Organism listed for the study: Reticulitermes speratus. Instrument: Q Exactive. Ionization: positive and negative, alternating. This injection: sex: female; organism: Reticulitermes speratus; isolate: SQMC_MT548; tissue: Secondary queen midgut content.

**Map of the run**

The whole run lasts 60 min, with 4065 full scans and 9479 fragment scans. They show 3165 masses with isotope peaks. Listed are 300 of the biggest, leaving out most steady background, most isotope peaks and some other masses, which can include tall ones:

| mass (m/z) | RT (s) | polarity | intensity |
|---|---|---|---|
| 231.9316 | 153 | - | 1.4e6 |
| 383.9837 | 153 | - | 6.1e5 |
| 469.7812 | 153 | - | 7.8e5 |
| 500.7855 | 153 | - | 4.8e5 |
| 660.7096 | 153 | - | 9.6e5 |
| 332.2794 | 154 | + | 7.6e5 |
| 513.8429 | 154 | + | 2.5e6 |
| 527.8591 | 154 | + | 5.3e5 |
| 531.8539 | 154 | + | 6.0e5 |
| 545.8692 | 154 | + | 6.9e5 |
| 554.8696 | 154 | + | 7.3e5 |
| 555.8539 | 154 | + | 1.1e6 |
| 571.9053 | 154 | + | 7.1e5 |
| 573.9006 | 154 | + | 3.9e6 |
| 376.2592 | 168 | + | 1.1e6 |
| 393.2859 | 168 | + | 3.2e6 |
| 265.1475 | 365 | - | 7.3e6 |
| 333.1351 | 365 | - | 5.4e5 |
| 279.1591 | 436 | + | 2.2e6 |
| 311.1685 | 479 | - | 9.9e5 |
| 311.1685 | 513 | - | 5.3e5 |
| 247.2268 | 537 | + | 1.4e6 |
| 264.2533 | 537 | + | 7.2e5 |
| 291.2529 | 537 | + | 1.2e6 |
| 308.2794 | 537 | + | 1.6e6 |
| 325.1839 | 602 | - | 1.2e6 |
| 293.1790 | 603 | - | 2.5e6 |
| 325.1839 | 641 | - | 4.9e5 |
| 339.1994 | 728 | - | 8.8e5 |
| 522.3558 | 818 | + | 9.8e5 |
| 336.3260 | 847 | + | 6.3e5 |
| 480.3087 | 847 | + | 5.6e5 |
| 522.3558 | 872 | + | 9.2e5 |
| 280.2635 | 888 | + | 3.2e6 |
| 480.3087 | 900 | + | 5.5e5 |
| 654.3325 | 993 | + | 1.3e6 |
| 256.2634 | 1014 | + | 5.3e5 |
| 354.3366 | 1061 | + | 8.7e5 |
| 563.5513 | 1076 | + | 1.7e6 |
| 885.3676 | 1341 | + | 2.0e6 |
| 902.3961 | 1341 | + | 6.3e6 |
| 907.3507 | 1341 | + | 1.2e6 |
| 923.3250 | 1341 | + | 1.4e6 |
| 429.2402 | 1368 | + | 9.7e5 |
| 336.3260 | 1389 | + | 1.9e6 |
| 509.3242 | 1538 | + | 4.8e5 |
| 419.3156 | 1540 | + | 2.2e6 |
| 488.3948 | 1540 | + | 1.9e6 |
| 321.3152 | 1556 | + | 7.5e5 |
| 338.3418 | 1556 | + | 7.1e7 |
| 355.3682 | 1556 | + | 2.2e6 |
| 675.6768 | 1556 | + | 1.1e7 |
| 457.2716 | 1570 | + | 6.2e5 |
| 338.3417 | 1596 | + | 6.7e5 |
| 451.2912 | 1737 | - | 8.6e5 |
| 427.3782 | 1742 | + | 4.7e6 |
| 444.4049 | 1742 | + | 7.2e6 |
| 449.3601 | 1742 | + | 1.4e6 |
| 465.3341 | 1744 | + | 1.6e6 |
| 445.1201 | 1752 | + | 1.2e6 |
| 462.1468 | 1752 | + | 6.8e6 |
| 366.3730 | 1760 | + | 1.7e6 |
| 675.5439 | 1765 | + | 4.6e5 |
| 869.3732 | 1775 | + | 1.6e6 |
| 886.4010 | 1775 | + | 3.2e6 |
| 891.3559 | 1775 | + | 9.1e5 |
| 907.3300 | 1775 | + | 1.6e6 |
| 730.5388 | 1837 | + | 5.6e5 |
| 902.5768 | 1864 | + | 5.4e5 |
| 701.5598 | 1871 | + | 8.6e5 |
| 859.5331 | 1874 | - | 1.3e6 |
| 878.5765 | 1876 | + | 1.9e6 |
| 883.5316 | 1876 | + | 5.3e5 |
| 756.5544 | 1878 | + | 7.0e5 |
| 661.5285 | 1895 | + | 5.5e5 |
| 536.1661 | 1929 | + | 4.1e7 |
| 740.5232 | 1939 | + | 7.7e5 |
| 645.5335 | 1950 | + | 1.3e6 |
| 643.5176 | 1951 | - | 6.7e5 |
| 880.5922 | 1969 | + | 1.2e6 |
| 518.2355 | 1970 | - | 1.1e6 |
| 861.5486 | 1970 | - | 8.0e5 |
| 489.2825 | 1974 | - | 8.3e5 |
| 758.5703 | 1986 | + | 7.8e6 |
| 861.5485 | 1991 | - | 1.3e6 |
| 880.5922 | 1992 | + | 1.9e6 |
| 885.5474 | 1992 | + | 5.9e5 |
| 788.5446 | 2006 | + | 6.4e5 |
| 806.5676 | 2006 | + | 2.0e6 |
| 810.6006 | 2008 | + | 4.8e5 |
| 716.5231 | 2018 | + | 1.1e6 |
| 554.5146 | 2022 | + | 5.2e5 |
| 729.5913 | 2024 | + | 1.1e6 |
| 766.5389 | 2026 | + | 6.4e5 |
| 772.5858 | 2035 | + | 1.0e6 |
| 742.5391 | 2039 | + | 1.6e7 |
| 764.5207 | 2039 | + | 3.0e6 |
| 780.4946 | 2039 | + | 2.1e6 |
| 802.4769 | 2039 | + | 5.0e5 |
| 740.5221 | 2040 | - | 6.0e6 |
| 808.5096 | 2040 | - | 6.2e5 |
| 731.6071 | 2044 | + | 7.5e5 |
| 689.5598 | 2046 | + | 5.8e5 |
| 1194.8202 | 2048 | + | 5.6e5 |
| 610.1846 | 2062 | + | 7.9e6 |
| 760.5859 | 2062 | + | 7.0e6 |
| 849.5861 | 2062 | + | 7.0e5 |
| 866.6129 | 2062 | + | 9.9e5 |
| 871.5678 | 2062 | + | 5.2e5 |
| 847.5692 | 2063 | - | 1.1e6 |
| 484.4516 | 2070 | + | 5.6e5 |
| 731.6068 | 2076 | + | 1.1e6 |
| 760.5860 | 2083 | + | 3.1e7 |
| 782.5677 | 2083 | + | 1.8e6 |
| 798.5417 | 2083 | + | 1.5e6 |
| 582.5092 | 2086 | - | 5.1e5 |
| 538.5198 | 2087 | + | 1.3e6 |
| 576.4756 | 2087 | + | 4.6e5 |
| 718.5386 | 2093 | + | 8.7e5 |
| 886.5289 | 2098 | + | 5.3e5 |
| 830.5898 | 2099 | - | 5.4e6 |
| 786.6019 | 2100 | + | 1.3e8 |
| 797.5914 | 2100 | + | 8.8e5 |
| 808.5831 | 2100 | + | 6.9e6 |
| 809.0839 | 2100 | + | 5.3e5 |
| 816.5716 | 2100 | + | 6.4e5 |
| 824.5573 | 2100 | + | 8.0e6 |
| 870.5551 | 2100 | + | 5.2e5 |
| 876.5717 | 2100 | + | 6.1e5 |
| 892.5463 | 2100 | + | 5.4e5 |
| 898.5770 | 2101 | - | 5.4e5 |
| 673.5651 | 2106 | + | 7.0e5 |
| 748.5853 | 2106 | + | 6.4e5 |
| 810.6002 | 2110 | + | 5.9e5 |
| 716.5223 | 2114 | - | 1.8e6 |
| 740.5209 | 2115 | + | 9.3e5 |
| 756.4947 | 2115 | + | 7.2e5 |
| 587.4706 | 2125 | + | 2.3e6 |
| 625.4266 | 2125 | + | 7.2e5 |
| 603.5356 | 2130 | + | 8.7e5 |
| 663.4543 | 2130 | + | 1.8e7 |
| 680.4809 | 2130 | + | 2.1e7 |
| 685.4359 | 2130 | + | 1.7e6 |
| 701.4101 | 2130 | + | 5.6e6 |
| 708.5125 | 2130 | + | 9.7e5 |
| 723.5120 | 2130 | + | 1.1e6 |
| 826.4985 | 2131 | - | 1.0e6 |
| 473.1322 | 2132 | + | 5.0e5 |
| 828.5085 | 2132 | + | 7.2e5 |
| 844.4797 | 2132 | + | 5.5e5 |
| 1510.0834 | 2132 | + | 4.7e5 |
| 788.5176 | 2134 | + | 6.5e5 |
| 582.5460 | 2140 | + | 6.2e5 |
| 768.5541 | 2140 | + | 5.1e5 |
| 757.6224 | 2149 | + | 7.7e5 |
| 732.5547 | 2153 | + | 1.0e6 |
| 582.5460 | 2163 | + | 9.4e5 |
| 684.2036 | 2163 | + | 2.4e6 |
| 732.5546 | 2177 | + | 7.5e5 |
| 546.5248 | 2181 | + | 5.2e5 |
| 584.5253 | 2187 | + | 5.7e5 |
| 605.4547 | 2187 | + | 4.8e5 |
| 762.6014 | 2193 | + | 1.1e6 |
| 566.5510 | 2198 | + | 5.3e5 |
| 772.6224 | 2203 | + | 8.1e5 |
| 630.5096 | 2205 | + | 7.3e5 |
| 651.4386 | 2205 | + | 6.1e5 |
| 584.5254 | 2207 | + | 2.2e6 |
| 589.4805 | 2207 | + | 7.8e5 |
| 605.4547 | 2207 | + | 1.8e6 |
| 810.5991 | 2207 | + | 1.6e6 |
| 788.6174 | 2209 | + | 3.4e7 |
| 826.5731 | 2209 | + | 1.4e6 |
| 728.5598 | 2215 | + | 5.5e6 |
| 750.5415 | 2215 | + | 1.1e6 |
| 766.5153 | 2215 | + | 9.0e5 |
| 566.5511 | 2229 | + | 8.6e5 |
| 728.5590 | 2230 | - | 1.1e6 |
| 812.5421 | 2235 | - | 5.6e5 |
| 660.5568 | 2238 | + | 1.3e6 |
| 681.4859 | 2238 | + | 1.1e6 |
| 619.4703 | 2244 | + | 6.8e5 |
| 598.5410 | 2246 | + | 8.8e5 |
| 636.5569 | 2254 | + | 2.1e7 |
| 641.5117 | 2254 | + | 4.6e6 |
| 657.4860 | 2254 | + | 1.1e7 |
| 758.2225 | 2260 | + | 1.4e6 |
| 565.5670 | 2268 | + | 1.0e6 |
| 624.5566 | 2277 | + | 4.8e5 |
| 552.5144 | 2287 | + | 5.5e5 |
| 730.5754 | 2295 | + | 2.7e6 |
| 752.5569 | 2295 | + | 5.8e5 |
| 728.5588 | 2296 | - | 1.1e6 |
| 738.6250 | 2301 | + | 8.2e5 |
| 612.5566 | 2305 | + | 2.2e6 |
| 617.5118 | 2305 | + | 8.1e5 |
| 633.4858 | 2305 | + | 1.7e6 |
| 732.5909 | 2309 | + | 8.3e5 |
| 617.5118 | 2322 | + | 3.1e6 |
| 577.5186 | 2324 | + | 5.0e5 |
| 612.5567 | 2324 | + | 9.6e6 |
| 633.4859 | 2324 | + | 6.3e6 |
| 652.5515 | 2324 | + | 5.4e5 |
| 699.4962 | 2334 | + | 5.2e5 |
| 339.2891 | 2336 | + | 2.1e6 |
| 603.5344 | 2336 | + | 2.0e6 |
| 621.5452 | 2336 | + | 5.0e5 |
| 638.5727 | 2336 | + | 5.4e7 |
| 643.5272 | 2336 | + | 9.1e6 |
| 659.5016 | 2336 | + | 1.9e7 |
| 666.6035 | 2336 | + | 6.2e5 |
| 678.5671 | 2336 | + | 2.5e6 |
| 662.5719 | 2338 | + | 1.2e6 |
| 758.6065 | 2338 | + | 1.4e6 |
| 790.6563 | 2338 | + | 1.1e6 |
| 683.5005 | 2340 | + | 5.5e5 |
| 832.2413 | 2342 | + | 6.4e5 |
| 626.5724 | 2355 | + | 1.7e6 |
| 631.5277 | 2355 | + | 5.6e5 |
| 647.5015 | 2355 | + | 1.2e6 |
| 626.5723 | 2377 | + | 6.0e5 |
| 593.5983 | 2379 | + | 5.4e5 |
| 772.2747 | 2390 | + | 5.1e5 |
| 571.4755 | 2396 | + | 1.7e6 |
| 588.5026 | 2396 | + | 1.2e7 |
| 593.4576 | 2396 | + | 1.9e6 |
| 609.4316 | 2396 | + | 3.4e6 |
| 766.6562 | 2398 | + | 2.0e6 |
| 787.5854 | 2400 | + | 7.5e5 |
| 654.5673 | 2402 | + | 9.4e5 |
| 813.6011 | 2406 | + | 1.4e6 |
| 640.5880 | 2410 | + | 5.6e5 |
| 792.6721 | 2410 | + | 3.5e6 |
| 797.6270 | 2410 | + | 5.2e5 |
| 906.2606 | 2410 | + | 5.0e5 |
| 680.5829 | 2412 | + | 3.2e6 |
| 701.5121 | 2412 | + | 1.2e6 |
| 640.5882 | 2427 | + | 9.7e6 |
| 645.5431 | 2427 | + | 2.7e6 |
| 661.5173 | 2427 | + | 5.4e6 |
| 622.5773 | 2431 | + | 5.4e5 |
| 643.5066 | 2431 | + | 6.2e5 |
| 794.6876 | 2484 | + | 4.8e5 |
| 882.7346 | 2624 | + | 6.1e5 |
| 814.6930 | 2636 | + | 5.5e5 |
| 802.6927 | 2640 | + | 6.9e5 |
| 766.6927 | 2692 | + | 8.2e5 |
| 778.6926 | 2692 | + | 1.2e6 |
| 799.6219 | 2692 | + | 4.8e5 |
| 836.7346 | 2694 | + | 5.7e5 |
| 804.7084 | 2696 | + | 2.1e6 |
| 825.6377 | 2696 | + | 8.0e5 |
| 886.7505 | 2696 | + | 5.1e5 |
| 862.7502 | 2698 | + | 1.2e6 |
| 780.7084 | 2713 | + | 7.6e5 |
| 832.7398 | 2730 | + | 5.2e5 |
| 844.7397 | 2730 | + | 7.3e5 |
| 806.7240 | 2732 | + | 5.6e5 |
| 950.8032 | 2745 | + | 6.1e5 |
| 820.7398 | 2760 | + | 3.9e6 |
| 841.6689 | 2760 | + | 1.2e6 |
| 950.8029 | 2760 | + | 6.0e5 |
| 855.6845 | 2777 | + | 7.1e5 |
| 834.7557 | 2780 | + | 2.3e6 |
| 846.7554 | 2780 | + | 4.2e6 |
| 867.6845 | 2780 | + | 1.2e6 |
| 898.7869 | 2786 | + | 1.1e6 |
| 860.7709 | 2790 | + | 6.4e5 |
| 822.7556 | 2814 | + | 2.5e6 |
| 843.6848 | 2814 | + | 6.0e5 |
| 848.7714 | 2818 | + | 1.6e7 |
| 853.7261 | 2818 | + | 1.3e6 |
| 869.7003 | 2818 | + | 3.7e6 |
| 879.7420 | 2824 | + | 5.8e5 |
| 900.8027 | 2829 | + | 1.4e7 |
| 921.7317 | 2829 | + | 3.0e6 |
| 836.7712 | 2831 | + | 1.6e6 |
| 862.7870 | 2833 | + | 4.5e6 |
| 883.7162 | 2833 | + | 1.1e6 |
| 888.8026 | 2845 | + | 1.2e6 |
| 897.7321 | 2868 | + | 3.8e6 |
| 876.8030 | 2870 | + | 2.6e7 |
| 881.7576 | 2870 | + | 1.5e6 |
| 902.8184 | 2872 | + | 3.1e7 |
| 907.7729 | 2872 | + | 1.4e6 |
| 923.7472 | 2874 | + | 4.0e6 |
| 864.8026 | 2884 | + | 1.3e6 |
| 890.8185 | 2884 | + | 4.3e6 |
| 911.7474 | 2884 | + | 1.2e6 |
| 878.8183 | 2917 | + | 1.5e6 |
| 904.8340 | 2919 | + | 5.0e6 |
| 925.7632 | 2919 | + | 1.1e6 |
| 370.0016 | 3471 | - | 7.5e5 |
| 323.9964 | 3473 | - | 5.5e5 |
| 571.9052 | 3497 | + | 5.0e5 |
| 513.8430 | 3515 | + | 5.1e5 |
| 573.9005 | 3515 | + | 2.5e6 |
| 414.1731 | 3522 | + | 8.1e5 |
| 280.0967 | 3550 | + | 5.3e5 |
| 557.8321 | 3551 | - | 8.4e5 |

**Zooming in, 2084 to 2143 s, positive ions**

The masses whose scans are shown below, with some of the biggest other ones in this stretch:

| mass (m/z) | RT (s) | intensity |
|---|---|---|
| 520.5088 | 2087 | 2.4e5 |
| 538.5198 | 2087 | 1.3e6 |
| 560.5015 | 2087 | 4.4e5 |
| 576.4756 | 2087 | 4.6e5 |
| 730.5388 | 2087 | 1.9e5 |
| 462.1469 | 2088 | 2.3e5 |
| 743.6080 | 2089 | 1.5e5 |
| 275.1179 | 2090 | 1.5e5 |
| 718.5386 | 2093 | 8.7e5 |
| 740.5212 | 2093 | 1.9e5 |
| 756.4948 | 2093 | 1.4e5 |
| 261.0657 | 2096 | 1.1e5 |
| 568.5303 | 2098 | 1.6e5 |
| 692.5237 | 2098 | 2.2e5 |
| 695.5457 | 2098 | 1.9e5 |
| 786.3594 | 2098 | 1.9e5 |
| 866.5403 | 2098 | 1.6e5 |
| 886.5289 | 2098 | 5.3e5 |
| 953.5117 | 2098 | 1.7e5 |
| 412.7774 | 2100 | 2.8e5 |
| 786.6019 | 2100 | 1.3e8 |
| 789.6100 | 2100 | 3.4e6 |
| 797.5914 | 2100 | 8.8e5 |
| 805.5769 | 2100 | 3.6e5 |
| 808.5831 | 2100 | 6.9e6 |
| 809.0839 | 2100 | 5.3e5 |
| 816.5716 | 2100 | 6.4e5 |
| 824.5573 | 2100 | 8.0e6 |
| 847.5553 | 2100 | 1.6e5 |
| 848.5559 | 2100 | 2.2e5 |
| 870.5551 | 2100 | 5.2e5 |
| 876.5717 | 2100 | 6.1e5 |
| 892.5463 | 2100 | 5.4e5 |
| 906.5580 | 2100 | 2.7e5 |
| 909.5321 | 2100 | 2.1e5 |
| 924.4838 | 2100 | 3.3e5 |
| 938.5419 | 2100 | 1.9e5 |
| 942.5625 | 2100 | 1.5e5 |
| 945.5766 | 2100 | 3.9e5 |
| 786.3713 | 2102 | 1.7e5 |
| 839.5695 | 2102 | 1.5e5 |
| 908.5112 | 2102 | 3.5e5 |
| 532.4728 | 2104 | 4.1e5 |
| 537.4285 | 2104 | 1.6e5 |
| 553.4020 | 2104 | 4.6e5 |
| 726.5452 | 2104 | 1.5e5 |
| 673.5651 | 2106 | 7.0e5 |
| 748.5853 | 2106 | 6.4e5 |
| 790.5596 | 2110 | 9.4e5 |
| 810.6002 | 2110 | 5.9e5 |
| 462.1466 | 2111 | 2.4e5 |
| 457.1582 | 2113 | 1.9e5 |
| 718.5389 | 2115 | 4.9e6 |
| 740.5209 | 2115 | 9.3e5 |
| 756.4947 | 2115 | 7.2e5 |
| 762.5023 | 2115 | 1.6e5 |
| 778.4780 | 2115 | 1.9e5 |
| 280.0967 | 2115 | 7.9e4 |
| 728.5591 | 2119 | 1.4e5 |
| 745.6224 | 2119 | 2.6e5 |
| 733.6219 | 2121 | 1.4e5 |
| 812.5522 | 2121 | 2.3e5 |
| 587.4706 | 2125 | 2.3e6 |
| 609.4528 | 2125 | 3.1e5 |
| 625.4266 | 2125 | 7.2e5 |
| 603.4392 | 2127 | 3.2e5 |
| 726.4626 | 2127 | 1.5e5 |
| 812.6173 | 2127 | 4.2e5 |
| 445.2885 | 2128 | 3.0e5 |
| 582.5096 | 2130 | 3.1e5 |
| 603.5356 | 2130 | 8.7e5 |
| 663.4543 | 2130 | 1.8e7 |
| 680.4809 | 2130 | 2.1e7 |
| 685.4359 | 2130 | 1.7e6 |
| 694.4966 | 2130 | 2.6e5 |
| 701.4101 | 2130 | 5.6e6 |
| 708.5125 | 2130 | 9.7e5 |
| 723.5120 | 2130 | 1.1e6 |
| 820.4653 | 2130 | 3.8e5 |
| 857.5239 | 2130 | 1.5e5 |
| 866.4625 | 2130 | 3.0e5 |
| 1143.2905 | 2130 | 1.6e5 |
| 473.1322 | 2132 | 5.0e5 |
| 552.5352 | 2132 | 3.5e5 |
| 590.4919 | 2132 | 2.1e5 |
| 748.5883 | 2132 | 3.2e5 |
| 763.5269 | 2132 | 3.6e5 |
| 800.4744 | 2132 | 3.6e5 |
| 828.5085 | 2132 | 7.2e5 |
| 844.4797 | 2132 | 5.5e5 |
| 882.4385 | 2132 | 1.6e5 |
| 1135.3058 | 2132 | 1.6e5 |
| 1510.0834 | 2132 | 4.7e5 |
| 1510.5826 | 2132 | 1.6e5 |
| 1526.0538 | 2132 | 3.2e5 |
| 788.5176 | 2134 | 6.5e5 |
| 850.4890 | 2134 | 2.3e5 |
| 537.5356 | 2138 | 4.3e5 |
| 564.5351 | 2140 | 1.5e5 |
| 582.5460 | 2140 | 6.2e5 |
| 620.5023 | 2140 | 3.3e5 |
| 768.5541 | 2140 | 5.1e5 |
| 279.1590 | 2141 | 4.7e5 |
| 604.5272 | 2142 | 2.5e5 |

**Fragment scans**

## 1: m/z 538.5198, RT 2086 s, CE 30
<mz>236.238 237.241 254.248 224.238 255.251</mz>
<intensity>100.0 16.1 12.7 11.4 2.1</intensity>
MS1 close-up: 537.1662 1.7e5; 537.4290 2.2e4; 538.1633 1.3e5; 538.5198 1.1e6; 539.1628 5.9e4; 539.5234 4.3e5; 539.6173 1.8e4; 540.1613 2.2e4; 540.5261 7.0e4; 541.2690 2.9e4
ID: Tentatively the lipid Cer 34:1;O2 (C34H67NO3, [M+H]+). (p = 0.70).
Peak formulas, by exact mass:
224.238 C15H30N+
236.238 C16H30N+
254.248 C16H32NO+

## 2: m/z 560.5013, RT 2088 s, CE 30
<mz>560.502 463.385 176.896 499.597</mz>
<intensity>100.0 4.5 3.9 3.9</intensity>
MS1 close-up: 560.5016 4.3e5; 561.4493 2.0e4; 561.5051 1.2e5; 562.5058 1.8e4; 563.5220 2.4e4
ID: Appears at about the same time as scan 1, and together they fit one molecule, C34H67NO3, as [M+H]+ there and [M+Na]+ here. So this ion is probably C34H67NNaO3+.

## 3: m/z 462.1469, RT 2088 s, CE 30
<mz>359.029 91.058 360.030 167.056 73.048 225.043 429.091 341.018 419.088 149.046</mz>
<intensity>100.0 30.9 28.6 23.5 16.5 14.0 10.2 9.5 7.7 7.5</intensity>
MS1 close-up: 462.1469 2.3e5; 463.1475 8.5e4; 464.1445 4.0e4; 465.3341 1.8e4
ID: Reads as siloxane background ion. (p = 0.95)

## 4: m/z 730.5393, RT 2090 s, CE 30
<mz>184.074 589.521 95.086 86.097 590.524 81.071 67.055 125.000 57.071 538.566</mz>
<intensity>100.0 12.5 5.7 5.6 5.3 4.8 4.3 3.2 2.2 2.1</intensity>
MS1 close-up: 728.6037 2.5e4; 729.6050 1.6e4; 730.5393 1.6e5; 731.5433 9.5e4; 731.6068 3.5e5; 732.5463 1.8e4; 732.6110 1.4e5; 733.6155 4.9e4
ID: Composition C40H77NO8P+; not identified further. (p = 0.99). Likely class: Glycerophospholipids.
Peak formulas, by exact mass:
67.055 C5H7+
81.071 C6H9+
86.097 C5H12N+
95.086 C7H11+
184.074 C5H15NO4P+
589.521 C38H69O4+

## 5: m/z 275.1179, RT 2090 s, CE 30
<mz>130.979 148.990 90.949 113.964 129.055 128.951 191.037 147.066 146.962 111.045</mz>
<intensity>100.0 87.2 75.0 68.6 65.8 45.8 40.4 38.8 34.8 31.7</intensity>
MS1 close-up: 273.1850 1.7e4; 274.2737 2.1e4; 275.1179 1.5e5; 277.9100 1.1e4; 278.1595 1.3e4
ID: Probably not a sample metabolite as such: iron adduct ion, FeC11H25NO3+. (p = 0.91)

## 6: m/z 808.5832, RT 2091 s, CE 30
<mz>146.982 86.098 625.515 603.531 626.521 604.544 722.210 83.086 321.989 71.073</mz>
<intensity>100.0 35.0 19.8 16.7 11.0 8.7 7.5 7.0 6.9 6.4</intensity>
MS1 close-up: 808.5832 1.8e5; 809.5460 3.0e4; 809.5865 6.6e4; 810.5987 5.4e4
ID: Likely formula C44H84NO8P ([M+Na]+, ion C44H84NNaO8P+). (p = 0.79). Likely class: Glycerophospholipids.
Peak formulas, by exact mass:
83.086 C6H11+
86.098 C5H12N+
146.982 C2H5NaO4P+

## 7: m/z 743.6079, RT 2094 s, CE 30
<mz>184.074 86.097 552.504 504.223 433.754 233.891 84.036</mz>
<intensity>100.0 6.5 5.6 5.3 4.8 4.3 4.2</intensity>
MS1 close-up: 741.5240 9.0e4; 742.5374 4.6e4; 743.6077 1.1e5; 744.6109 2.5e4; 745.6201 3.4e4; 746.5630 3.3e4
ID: Lipid: SM 37:2;O2 (C42H83N2O6P, [M+H]+).
Peak formulas, by exact mass:
86.097 C5H12N+
184.074 C5H15NO4P+

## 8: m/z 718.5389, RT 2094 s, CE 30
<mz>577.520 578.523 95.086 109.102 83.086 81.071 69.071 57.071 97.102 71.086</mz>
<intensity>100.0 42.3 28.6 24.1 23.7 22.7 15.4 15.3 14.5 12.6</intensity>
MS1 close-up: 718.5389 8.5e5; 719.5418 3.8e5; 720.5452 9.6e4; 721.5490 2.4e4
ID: Lipid: PE 34:1 (C39H76NO8P, [M+H]+). Only the total of carbons and double bonds is known.
Peak formulas, by exact mass:
57.071 C4H9+
69.071 C5H9+
71.086 C5H11+
81.071 C6H9+
83.086 C6H11+
95.086 C7H11+
97.102 C7H13+
109.102 C8H13+
577.520 C37H69O4+

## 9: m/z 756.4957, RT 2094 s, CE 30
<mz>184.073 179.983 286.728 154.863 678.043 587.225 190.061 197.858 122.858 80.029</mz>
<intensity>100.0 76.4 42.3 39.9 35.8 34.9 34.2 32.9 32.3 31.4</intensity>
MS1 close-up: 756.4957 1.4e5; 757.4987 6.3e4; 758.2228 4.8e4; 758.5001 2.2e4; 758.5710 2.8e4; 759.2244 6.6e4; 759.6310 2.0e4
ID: Elutes with scan 8, and together they fit one molecule, C39H76NO8P, as [M+H]+ there and [M+K]+ here. So this ion is probably C39H76KNO8P+.

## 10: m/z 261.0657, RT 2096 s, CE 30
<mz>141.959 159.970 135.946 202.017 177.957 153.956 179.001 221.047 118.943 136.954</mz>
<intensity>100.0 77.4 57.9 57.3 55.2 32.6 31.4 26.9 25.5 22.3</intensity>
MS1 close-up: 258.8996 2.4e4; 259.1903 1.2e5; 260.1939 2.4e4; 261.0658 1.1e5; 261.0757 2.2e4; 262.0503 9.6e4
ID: Probably not a sample metabolite as such: iron adduct ion, FeC9H19NO4+. (p = 0.83)

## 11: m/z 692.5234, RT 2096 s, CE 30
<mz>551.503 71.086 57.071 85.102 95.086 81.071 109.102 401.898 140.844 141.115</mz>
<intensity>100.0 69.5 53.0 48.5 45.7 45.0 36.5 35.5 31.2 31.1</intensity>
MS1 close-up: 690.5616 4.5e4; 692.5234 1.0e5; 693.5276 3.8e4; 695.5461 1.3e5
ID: phosphatidylethanolamine; PE 32:0; C37H74NO8P; [M+H]+. Only the total of carbons and double bonds is known.
Peak formulas, by exact mass:
57.071 C4H9+
71.086 C5H11+
81.071 C6H9+
85.102 C6H13+
95.086 C7H11+
109.102 C8H13+

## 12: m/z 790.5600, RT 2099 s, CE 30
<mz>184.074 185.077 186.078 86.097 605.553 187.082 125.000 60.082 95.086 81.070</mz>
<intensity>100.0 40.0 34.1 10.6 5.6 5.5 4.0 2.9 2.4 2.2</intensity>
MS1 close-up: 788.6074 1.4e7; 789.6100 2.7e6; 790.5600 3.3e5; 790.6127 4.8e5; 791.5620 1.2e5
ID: Likely formula C42H80NO10P ([M+H]+, ion C42H81NO10P+). (p = 0.90). Likely class: Glycerophospholipids.
Peak formulas, by exact mass:
86.097 C5H12N+
125.000 C2H6O4P+
184.074 C5H15NO4P+
605.553 C39H73O4+

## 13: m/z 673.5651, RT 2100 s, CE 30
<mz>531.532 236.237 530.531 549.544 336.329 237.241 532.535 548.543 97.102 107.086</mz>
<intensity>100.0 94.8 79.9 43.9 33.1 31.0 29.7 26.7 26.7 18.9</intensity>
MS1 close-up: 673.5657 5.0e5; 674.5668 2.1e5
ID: Likely formula C38H77N2O5P ([M+H]+, ion C38H78N2O5P+). A better scan would help confirm this. (p = 0.78).
Peak formulas, by exact mass:
97.102 C7H13+
107.086 C8H11+
236.237 C16H30N+
530.531 C36H68NO+
548.543 C36H70NO2+
Ranked candidates for C38H77N2O5P [M+H]+:
CCCCCCCCCCCC=CC(O)C(COP(=O)(O)CCN)NC(=O)CCCCCCCCCCCCCCCCCCC (in silico) (11%)
not listed (89%)

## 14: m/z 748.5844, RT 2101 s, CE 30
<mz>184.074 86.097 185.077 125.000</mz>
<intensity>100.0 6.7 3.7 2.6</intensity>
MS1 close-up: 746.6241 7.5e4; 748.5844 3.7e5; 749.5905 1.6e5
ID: [M+H]+ of PC 33:0, C41H82NO8P (rule-based lipid annotation).
Peak formulas, by exact mass:
86.097 C5H12N+
184.074 C5H15NO4P+

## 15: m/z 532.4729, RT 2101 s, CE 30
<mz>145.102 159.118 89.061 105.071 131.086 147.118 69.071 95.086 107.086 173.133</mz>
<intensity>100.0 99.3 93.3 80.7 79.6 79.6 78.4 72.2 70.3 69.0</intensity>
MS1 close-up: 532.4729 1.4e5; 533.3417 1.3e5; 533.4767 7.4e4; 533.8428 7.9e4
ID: Tentative composition C34H62NO3+. (p = 0.53).
Peak formulas, by exact mass:
69.071 C5H9+
95.086 C7H11+
105.071 C8H9+
107.086 C8H11+
131.086 C10H11+
145.102 C11H13+
147.118 C11H15+
159.118 C12H15+
173.133 C13H17+

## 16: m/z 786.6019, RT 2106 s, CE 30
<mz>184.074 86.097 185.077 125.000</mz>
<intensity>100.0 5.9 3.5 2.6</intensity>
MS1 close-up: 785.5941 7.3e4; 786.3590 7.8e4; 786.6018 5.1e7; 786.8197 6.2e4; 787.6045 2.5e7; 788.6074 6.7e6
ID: This mass peaks at the same time as that of scan 6, and together they fit one molecule, C44H84NO8P, as [M+Na]+ there and [M+H]+ here. Level 3: PC 36:2 | C44H84NO8P | [M+H]+.
Peak formulas, by exact mass:
86.097 C5H12N+
184.074 C5H15NO4P+

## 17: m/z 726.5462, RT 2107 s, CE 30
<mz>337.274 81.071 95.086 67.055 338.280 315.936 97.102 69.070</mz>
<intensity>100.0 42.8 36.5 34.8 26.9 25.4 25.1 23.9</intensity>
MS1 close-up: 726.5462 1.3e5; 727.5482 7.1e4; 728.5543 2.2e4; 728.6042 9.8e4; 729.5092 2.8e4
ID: Unknown.

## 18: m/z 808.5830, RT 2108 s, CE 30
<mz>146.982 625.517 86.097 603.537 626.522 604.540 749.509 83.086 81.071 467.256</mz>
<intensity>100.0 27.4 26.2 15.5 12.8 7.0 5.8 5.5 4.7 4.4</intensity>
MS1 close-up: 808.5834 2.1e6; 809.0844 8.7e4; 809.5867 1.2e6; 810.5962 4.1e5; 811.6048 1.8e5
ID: Appears at about the same time as scan 16, and together they fit one molecule, C44H84NO8P, as [M+H]+ there and [M+Na]+ here. The ion is then C44H84NNaO8P+.
Peak formulas, by exact mass:
81.071 C6H9+
83.086 C6H11+
86.097 C5H12N+
146.982 C2H5NaO4P+
603.537 C39H71O4+

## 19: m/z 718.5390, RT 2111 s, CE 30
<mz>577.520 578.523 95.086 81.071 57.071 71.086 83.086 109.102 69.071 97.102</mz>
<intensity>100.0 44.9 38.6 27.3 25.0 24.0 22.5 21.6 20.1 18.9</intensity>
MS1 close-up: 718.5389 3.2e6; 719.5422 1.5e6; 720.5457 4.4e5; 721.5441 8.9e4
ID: Lipid: PE 34:1 (C39H76NO8P, [M+H]+).
Peak formulas, by exact mass:
57.071 C4H9+
69.071 C5H9+
71.086 C5H11+
81.071 C6H9+
83.086 C6H11+
95.086 C7H11+
97.102 C7H13+
109.102 C8H13+
577.520 C37H69O4+

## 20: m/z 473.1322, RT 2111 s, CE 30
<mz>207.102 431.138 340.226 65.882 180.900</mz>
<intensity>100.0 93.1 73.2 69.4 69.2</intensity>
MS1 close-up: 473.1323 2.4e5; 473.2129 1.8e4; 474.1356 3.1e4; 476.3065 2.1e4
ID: Tentative composition C21H26KN2O8+. This ion alone may not settle the call. Much of the strong signal is not assigned to this ion.

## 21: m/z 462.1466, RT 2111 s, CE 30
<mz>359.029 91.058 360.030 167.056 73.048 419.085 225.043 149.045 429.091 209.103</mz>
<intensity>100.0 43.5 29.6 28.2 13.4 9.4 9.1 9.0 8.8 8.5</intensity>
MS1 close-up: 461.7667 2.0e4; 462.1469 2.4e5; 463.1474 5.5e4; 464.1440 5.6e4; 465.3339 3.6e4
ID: Reads as siloxane background ion. (p = 0.95)

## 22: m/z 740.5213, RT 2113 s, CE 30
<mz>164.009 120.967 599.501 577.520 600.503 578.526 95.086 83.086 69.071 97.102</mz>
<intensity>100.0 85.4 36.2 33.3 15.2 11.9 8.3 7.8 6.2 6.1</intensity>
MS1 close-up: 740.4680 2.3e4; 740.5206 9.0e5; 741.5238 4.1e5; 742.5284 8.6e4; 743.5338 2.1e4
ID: Comes out with scan 19, and the two masses fit one molecule, C39H76NO8P, as [M+H]+ there and [M+Na]+ here. The ion is then C39H76NNaO8P+.
Peak formulas, by exact mass:
69.071 C5H9+
83.086 C6H11+
95.086 C7H11+
97.102 C7H13+
164.009 C2H8NNaO4P+
577.520 C37H69O4+

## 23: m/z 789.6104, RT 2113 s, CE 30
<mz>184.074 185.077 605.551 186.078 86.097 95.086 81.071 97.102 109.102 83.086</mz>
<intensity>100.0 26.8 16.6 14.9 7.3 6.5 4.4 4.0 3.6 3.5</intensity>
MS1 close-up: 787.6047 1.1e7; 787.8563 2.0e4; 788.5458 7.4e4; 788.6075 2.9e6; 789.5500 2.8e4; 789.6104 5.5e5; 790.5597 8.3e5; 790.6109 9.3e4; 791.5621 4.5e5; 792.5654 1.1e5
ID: Tentatively the lipid PE 38:2 (C43H82NO8P, [M+NH4]+). This ion alone may not settle the call. (p = 0.52).
Peak formulas, by exact mass:
81.071 C6H9+
86.097 C5H12N+
95.086 C7H11+
97.102 C7H13+
184.074 C5H15NO4P+
605.551 C39H73O4+

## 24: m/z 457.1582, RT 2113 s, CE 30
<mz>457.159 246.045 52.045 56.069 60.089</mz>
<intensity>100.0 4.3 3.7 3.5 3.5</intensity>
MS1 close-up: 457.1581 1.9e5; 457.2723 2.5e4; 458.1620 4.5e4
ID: Composition C21H26N2NaO8+; not identified further. This ion alone may not settle the call.

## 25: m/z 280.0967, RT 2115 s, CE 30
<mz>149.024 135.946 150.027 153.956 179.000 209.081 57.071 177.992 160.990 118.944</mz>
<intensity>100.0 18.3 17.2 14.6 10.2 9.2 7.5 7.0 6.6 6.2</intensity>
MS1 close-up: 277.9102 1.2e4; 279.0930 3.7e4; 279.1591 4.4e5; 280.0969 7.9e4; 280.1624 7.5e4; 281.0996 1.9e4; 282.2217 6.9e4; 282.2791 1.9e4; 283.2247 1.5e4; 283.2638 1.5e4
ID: Candidate ion formulas, none certain: C17H14NO3+, score 0.53. The first would be C17H13NO3 as [M+H]+.

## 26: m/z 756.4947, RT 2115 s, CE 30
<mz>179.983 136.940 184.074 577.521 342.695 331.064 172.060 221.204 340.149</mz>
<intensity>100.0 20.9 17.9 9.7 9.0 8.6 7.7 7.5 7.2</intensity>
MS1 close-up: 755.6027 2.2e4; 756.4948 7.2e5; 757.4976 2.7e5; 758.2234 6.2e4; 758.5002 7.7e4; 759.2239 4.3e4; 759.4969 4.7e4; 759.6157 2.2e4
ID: Comes out with scan 19, and together they fit one molecule, C39H76NO8P, as [M+H]+ there and [M+K]+ here. Lipid PE 34:1 (C39H76NO8P, [M+K]+); chains and positions are not fixed. This ion alone may not settle the call. (p = 0.90).
Peak formulas, by exact mass:
179.983 C2H8KNO4P+
577.521 C37H69O4+

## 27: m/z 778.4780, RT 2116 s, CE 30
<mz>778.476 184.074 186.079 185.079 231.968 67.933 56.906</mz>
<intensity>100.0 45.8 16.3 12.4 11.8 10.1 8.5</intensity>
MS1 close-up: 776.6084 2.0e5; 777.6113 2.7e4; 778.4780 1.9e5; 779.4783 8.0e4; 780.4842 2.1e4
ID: Tentative composition C39H75KNNaO8P+. This ion alone may not settle the call. (p = 0.66)

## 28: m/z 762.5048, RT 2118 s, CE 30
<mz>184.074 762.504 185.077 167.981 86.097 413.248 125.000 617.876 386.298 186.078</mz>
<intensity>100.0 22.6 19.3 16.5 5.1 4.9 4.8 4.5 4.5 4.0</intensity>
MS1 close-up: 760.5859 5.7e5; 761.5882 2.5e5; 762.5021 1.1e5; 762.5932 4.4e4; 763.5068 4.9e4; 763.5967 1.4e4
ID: Appears at about the same time as scan 19, and together they fit one molecule, C39H76NO8P, as [M+H]+ there and [M+2Na-H]+ here. From this scan alone: Tentative composition C41H74NNaO8P+. (p = 0.78). Likely class: Glycerophospholipids.
Peak formulas, by exact mass:
86.097 C5H12N+
413.248 C29H33O2+
762.504 C41H74NNaO8P+ precursor

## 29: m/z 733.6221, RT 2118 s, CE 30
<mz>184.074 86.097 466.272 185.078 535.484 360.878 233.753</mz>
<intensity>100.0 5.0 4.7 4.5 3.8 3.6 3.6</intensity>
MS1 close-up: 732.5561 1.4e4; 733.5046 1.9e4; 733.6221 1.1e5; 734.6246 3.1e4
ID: Lipid: SM 36:0;O2 (C41H85N2O6P, [M+H]+).
Peak formulas, by exact mass:
86.097 C5H12N+
184.074 C5H15NO4P+

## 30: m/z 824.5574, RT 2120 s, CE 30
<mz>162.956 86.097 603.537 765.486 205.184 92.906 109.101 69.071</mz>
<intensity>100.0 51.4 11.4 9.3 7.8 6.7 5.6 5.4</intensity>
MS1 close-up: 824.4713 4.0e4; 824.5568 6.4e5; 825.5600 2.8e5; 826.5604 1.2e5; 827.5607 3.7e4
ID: This mass peaks at the same time as that of scan 16, and together they fit one molecule, C44H84NO8P, as [M+H]+ there and [M+K]+ here. Tentatively the lipid PC 36:2 (C44H84NO8P, [M+K]+). (p = 0.60).
Peak formulas, by exact mass:
69.071 C5H9+
86.097 C5H12N+
109.101 C8H13+
162.956 C2H5KO4P+
603.537 C39H71O4+
765.486 C41H75KO8P+ (C3H9N lost)

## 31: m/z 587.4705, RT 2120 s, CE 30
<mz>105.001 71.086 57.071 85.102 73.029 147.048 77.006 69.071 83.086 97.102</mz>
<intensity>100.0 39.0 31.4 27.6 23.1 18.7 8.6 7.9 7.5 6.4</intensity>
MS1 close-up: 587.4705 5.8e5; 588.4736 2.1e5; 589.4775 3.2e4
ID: Tentative composition C34H67O5S+. (p = 0.66).
Peak formulas, by exact mass:
57.071 C4H9+
69.071 C5H9+
71.086 C5H11+
73.029 C3H5O2+
77.006 C2H5OS+
83.086 C6H11+
85.102 C6H13+
97.102 C7H13+
105.001 C3H5O2S+
147.048 C6H11O2S+
Ranked candidates for C34H66O5S [M+H]+:
CCCCCCCCCCCCCCOC(=O)CC[S+]([O-])CCC(=O)OCCCCCCCCCCCCCC (in silico) (15%)
not listed (85%)

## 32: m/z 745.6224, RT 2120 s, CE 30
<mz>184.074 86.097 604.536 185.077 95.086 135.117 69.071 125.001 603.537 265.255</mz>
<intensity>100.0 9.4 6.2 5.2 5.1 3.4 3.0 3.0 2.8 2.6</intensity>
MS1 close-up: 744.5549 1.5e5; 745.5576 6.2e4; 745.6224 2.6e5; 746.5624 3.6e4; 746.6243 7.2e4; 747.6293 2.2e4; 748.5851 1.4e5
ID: Level 3: SM 37:1;O2 | C42H85N2O6P | [M+H]+.
Peak formulas, by exact mass:
86.097 C5H12N+
95.086 C7H11+
184.074 C5H15NO4P+

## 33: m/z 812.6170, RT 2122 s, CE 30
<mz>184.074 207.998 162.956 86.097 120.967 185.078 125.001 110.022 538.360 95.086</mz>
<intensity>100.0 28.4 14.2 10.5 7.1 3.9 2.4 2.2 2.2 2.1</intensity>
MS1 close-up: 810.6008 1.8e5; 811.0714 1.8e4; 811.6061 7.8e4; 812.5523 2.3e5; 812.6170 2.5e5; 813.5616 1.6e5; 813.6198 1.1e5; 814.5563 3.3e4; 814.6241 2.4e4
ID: phosphatidylcholine; PC 38:3; C46H86NO8P; [M+H]+. Only the total of carbons and double bonds is known.
Peak formulas, by exact mass:
86.097 C5H12N+
184.074 C5H15NO4P+

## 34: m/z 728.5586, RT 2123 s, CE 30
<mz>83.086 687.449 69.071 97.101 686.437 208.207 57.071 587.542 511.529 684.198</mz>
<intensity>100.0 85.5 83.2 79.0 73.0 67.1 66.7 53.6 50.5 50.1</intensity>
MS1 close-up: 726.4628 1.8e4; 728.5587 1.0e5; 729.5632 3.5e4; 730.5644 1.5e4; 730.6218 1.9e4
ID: Likely the lipid PE 36:1 (C41H80NO8P, [M+H-H2O]+). (p = 0.80).
Peak formulas, by exact mass:
57.071 C4H9+
69.071 C5H9+
83.086 C6H11+
97.101 C7H13+
208.207 C14H26N+
587.542 C39H71O3+

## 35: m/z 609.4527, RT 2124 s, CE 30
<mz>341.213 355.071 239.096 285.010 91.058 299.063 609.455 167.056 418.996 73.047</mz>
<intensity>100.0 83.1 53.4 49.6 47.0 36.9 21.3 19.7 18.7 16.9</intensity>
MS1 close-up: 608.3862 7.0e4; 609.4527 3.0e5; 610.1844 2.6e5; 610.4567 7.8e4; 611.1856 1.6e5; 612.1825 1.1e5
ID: Appears at about the same time as scan 31, and together they fit one molecule, C34H66O5S, as [M+H]+ there and [M+Na]+ here. From this scan alone: No confident match or formula.

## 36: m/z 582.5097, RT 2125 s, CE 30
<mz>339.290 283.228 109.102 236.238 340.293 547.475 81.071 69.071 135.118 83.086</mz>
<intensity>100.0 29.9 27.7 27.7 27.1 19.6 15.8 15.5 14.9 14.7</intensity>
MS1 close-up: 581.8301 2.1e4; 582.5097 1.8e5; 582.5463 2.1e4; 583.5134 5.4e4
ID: Composition C35H68NO5+; not identified further. (p = 1.00). Likely class: Glycerolipids.
Peak formulas, by exact mass:
69.071 C5H9+
81.071 C6H9+
83.086 C6H11+
109.102 C8H13+
135.118 C10H15+
236.238 C16H30N+
283.228 C17H31O3+
339.290 C21H39O3+
547.475 C35H63O4+ (H2O + NH3 lost)

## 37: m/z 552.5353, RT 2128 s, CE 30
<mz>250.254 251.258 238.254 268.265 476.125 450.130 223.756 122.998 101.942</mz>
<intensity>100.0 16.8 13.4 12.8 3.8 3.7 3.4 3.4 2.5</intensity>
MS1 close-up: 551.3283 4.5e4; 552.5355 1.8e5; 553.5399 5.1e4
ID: Likely formula C35H69NO3 ([M+H]+, ion C35H70NO3+). (p = 0.96). Likely class: Sphingolipids.
Peak formulas, by exact mass:
238.254 C16H32N+
250.254 C17H32N+
268.265 C17H34NO+

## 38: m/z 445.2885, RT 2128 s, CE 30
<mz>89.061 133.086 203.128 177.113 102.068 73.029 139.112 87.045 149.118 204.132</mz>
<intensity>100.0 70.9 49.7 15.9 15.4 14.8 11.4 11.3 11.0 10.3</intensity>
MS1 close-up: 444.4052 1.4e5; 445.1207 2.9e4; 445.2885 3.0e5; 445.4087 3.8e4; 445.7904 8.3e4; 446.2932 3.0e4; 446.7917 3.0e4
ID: Unknown.

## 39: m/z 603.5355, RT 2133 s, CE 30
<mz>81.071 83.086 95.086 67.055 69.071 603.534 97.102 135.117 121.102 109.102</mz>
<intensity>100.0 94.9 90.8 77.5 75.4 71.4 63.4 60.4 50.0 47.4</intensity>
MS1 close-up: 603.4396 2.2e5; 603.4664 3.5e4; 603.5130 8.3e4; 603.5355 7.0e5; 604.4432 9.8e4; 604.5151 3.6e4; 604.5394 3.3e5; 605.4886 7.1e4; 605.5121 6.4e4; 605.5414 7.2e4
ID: Likely formula C39H72O5 ([M+H-H2O]+, ion C39H71O4+). (p = 0.92). Likely class: Glycerolipids.
Peak formulas, by exact mass:
67.055 C5H7+
69.071 C5H9+
81.071 C6H9+
83.086 C6H11+
95.086 C7H11+
97.102 C7H13+
109.102 C8H13+
121.102 C9H13+
135.117 C10H15+
603.534 C39H71O4+ precursor

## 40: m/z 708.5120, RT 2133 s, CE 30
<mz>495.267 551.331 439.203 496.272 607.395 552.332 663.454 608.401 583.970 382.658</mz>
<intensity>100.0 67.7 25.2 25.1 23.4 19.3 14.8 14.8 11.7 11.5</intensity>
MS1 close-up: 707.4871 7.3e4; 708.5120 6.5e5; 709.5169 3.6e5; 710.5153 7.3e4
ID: Candidate ion formulas, none certain: C44H71NO4P+, score 0.15.

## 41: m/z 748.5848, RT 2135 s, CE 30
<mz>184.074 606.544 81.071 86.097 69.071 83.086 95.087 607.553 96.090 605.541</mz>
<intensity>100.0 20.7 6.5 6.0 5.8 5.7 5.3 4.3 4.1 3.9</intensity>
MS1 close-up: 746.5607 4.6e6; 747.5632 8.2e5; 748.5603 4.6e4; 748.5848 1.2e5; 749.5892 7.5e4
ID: phosphatidylcholine; PC 33:0; C41H82NO8P; [M+H]+.
Peak formulas, by exact mass:
69.071 C5H9+
81.071 C6H9+
83.086 C6H11+
86.097 C5H12N+
95.087 C7H11+
184.074 C5H15NO4P+

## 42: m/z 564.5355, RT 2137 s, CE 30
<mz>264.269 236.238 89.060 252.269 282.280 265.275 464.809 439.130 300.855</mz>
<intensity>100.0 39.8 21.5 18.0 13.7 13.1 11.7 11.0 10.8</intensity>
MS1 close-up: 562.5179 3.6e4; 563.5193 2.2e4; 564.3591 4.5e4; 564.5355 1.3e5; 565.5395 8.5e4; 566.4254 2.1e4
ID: Level 3: Cer 36:2;O2 | C36H69NO3 | [M+H]+.
Peak formulas, by exact mass:
236.238 C16H30N+
252.269 C17H34N+
264.269 C18H34N+
282.280 C18H36NO+

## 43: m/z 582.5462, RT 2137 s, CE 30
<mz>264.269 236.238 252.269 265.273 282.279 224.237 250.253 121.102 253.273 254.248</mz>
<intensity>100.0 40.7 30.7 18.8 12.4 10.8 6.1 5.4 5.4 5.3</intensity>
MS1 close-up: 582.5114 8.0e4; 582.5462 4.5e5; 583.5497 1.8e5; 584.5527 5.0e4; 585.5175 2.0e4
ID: Lipid Cer 36:1;O3 (C36H71NO4, [M+H]+); chains and positions are not fixed. (p = 0.92).
Peak formulas, by exact mass:
121.102 C9H13+
236.238 C16H30N+
250.253 C17H32N+
252.269 C17H34N+
264.269 C18H34N+
282.279 C18H36NO+

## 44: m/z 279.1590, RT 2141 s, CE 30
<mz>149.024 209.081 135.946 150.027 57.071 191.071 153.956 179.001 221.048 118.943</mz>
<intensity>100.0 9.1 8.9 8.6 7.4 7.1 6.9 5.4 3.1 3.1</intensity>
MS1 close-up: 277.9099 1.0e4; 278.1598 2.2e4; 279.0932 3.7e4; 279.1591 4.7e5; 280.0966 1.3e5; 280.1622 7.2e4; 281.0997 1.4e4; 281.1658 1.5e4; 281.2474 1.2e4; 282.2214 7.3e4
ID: Likely formula C16H22O4 ([M+H]+, ion C16H23O4+). (p = 1.00). Likely class: Benzene and substituted derivatives.
Peak formulas, by exact mass:
57.071 C4H9+
149.024 C8H5O3+
191.071 C11H11O3+ (C5H12O lost)
209.081 C11H13O4+ (C5H10 lost)

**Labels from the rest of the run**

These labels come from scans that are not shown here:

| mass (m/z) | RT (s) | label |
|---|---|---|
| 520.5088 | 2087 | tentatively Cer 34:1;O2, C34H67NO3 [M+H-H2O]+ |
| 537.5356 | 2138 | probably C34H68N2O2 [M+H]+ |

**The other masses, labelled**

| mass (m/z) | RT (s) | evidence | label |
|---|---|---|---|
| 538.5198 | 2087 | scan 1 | tentatively Cer 34:1;O2, C34H67NO3 [M+H]+ |
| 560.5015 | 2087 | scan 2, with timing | probably [M+Na]+ of the molecule that gives 538.5198 (tentatively Cer 34:1;O2) |
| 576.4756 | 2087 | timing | probably [M+K]+ of the molecule that gives 538.5198 (tentatively Cer 34:1;O2) |
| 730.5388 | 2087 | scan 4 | C40H77NO8P+ |
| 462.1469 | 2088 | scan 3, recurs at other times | probably a siloxane background ion (perhaps background, or a peak's tail) |
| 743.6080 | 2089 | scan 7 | SM 37:2;O2, C42H83N2O6P [M+H]+ |
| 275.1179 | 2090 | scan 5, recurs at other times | probably an iron adduct ion (perhaps background, or a peak's tail) |
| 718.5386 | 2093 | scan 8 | PE 34:1, C39H76NO8P [M+H]+ |
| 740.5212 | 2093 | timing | probably [M+Na]+ of the molecule that gives 718.5386 (PE 34:1) |
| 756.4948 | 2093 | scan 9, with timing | probably [M+K]+ of the molecule that gives 718.5386 (PE 34:1) |
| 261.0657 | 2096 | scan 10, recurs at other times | probably an iron adduct ion (perhaps background, or a peak's tail) |
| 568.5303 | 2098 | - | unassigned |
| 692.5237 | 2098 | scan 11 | PE 32:0, C37H74NO8P [M+H]+ |
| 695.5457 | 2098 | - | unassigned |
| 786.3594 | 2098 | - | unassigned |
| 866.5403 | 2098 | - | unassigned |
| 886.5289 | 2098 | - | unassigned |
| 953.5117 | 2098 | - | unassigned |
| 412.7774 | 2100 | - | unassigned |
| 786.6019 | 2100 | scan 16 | PC 36:2, C44H84NO8P [M+H]+ |
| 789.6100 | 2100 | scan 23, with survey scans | probably an isotope peak of 786.6019, and not the ion that its scan alone suggests |
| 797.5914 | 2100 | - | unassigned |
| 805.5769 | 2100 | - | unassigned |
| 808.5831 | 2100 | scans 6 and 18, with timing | probably [M+Na]+ of the molecule that gives 786.6019 (PC 36:2) |
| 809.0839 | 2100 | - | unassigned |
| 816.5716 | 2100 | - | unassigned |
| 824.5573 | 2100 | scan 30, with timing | probably [M+K]+ of the molecule that gives 786.6019 (PC 36:2) |
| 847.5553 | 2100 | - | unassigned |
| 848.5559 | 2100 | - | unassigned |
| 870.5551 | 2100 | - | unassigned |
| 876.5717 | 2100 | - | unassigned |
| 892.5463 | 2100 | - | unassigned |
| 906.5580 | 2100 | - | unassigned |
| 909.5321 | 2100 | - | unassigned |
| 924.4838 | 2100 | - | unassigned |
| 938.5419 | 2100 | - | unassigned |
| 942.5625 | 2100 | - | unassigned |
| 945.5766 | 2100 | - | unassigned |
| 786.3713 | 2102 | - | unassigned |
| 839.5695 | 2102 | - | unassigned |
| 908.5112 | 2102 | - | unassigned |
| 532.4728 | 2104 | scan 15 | tentatively C34H62NO3+, which with 537.4285 and 553.4020 fits [M+NH4]+ of C34H58O3 |
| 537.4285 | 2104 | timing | probably [M+Na]+ of the molecule that gives 532.4728 (tentatively C34H58O3) |
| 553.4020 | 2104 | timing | probably [M+K]+ of the molecule that gives 532.4728 (tentatively C34H58O3) |
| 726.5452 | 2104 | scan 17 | unassigned |
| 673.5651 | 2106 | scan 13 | probably C38H77N2O5P [M+H]+ |
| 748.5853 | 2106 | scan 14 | PC 33:0, C41H82NO8P [M+H]+ |
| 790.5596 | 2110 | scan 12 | probably C42H80NO10P [M+H]+ |
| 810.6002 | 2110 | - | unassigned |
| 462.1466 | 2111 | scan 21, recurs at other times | probably a siloxane background ion (perhaps background, or a peak's tail) |
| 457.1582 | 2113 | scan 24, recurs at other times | probably C21H26N2NaO8+ (perhaps background, or a peak's tail) |
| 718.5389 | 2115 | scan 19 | PE 34:1, C39H76NO8P [M+H]+ |
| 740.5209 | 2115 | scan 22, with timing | probably [M+Na]+ of the molecule that gives 718.5389 (PE 34:1) |
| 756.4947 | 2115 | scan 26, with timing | probably [M+K]+ of the molecule that gives 718.5389 (PE 34:1) |
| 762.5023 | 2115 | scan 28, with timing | tentatively C41H74NNaO8P+, though it may just be [M+2Na-H]+ of the molecule that gives 718.5389 (PE 34:1) |
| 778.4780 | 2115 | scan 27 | tentatively C39H75KNNaO8P+ |
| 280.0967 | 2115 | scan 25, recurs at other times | unassigned (perhaps background, or a peak's tail) |
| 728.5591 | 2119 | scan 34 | likely PE 36:1, C41H80NO8P [M+H-H2O]+ |
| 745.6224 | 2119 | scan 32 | SM 37:1;O2, C42H85N2O6P [M+H]+ |
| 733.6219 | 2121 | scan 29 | SM 36:0;O2, C41H85N2O6P [M+H]+ |
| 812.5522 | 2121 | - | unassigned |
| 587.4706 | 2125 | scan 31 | tentatively C34H67O5S+, which with 609.4528 and 625.4266 fits [M+H]+ of C34H66O5S |
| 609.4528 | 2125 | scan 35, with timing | probably [M+Na]+ of the molecule that gives 587.4706 (tentatively C34H66O5S) |
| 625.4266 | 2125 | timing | probably [M+K]+ of the molecule that gives 587.4706 (tentatively C34H66O5S) |
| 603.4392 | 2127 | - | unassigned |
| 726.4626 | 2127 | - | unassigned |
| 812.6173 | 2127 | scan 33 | PC 38:3, C46H86NO8P [M+H]+ |
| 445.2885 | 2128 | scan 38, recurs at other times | unassigned (perhaps background, or a peak's tail) |
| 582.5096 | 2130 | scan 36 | C35H68NO5+ |
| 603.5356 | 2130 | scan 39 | probably C39H72O5 [M+H-H2O]+ |
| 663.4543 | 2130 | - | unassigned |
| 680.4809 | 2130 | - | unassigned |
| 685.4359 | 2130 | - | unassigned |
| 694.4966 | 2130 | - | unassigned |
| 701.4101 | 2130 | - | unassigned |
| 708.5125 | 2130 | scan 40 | unassigned |
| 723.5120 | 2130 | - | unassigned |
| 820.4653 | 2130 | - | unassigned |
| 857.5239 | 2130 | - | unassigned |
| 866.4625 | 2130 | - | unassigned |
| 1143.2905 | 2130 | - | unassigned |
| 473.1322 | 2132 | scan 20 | tentatively C21H26KN2O8+ (the spectrum may be mixed) |
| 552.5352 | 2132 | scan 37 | probably C35H69NO3 [M+H]+ |
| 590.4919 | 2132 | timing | probably [M+K]+ of the molecule that gives 552.5352 (C35H69NO3) |
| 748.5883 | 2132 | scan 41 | PC 33:0, C41H82NO8P [M+H]+ |
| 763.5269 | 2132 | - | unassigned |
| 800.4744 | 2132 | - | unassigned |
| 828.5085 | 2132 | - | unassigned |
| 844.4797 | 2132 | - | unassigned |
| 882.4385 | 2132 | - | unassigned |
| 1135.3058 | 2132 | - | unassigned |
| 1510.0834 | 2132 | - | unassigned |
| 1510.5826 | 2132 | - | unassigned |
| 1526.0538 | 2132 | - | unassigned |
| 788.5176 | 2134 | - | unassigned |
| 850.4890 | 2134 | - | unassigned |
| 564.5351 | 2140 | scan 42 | Cer 36:2;O2, C36H69NO3 [M+H]+ |
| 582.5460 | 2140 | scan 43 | Cer 36:1;O3, C36H71NO4 [M+H]+ |
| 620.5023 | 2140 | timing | probably [M+K]+ of the molecule that gives 582.5460 (Cer 36:1;O3) |
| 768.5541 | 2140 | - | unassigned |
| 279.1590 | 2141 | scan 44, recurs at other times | probably C16H22O4 [M+H]+ (perhaps background, or a peak's tail) |
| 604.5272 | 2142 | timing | probably [M+Na]+ of the molecule that gives 582.5460 (Cer 36:1;O3) |

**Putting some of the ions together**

- At 2087 s, 3 masses probably come from one molecule, tentatively Cer 34:1;O2 (C34H67NO3): 538.5198 [M+H]+, 560.5015 [M+Na]+ and 576.4756 [M+K]+.
- At 2093 s, 3 masses probably come from one molecule, PE 34:1 (C39H76NO8P): 718.5386 [M+H]+, 740.5212 [M+Na]+ and 756.4948 [M+K]+.
- At 2100 s, 3 masses probably come from one molecule, PC 36:2 (C44H84NO8P): 786.6019 [M+H]+, 808.5831 [M+Na]+ and 824.5573 [M+K]+.
- At 2104 s, 3 masses probably come from one molecule, C34H58O3: 532.4728 [M+NH4]+, 537.4285 [M+Na]+ and 553.4020 [M+K]+.
- At 2115 s, 3 masses probably come from one molecule, PE 34:1 (C39H76NO8P): 718.5389 [M+H]+, 740.5209 [M+Na]+ and 756.4947 [M+K]+.
- At 2125 s, 3 masses probably come from one molecule, C34H66O5S: 587.4706 [M+H]+, 609.4528 [M+Na]+ and 625.4266 [M+K]+.
- At 2132 s, 2 masses probably come from one molecule, C35H69NO3: 552.5352 [M+H]+ and 590.4919 [M+K]+.
- At 2140 s, 3 masses probably come from one molecule, Cer 36:1;O3 (C36H71NO4): 582.5460 [M+H]+, 604.5272 [M+Na]+ and 620.5023 [M+K]+.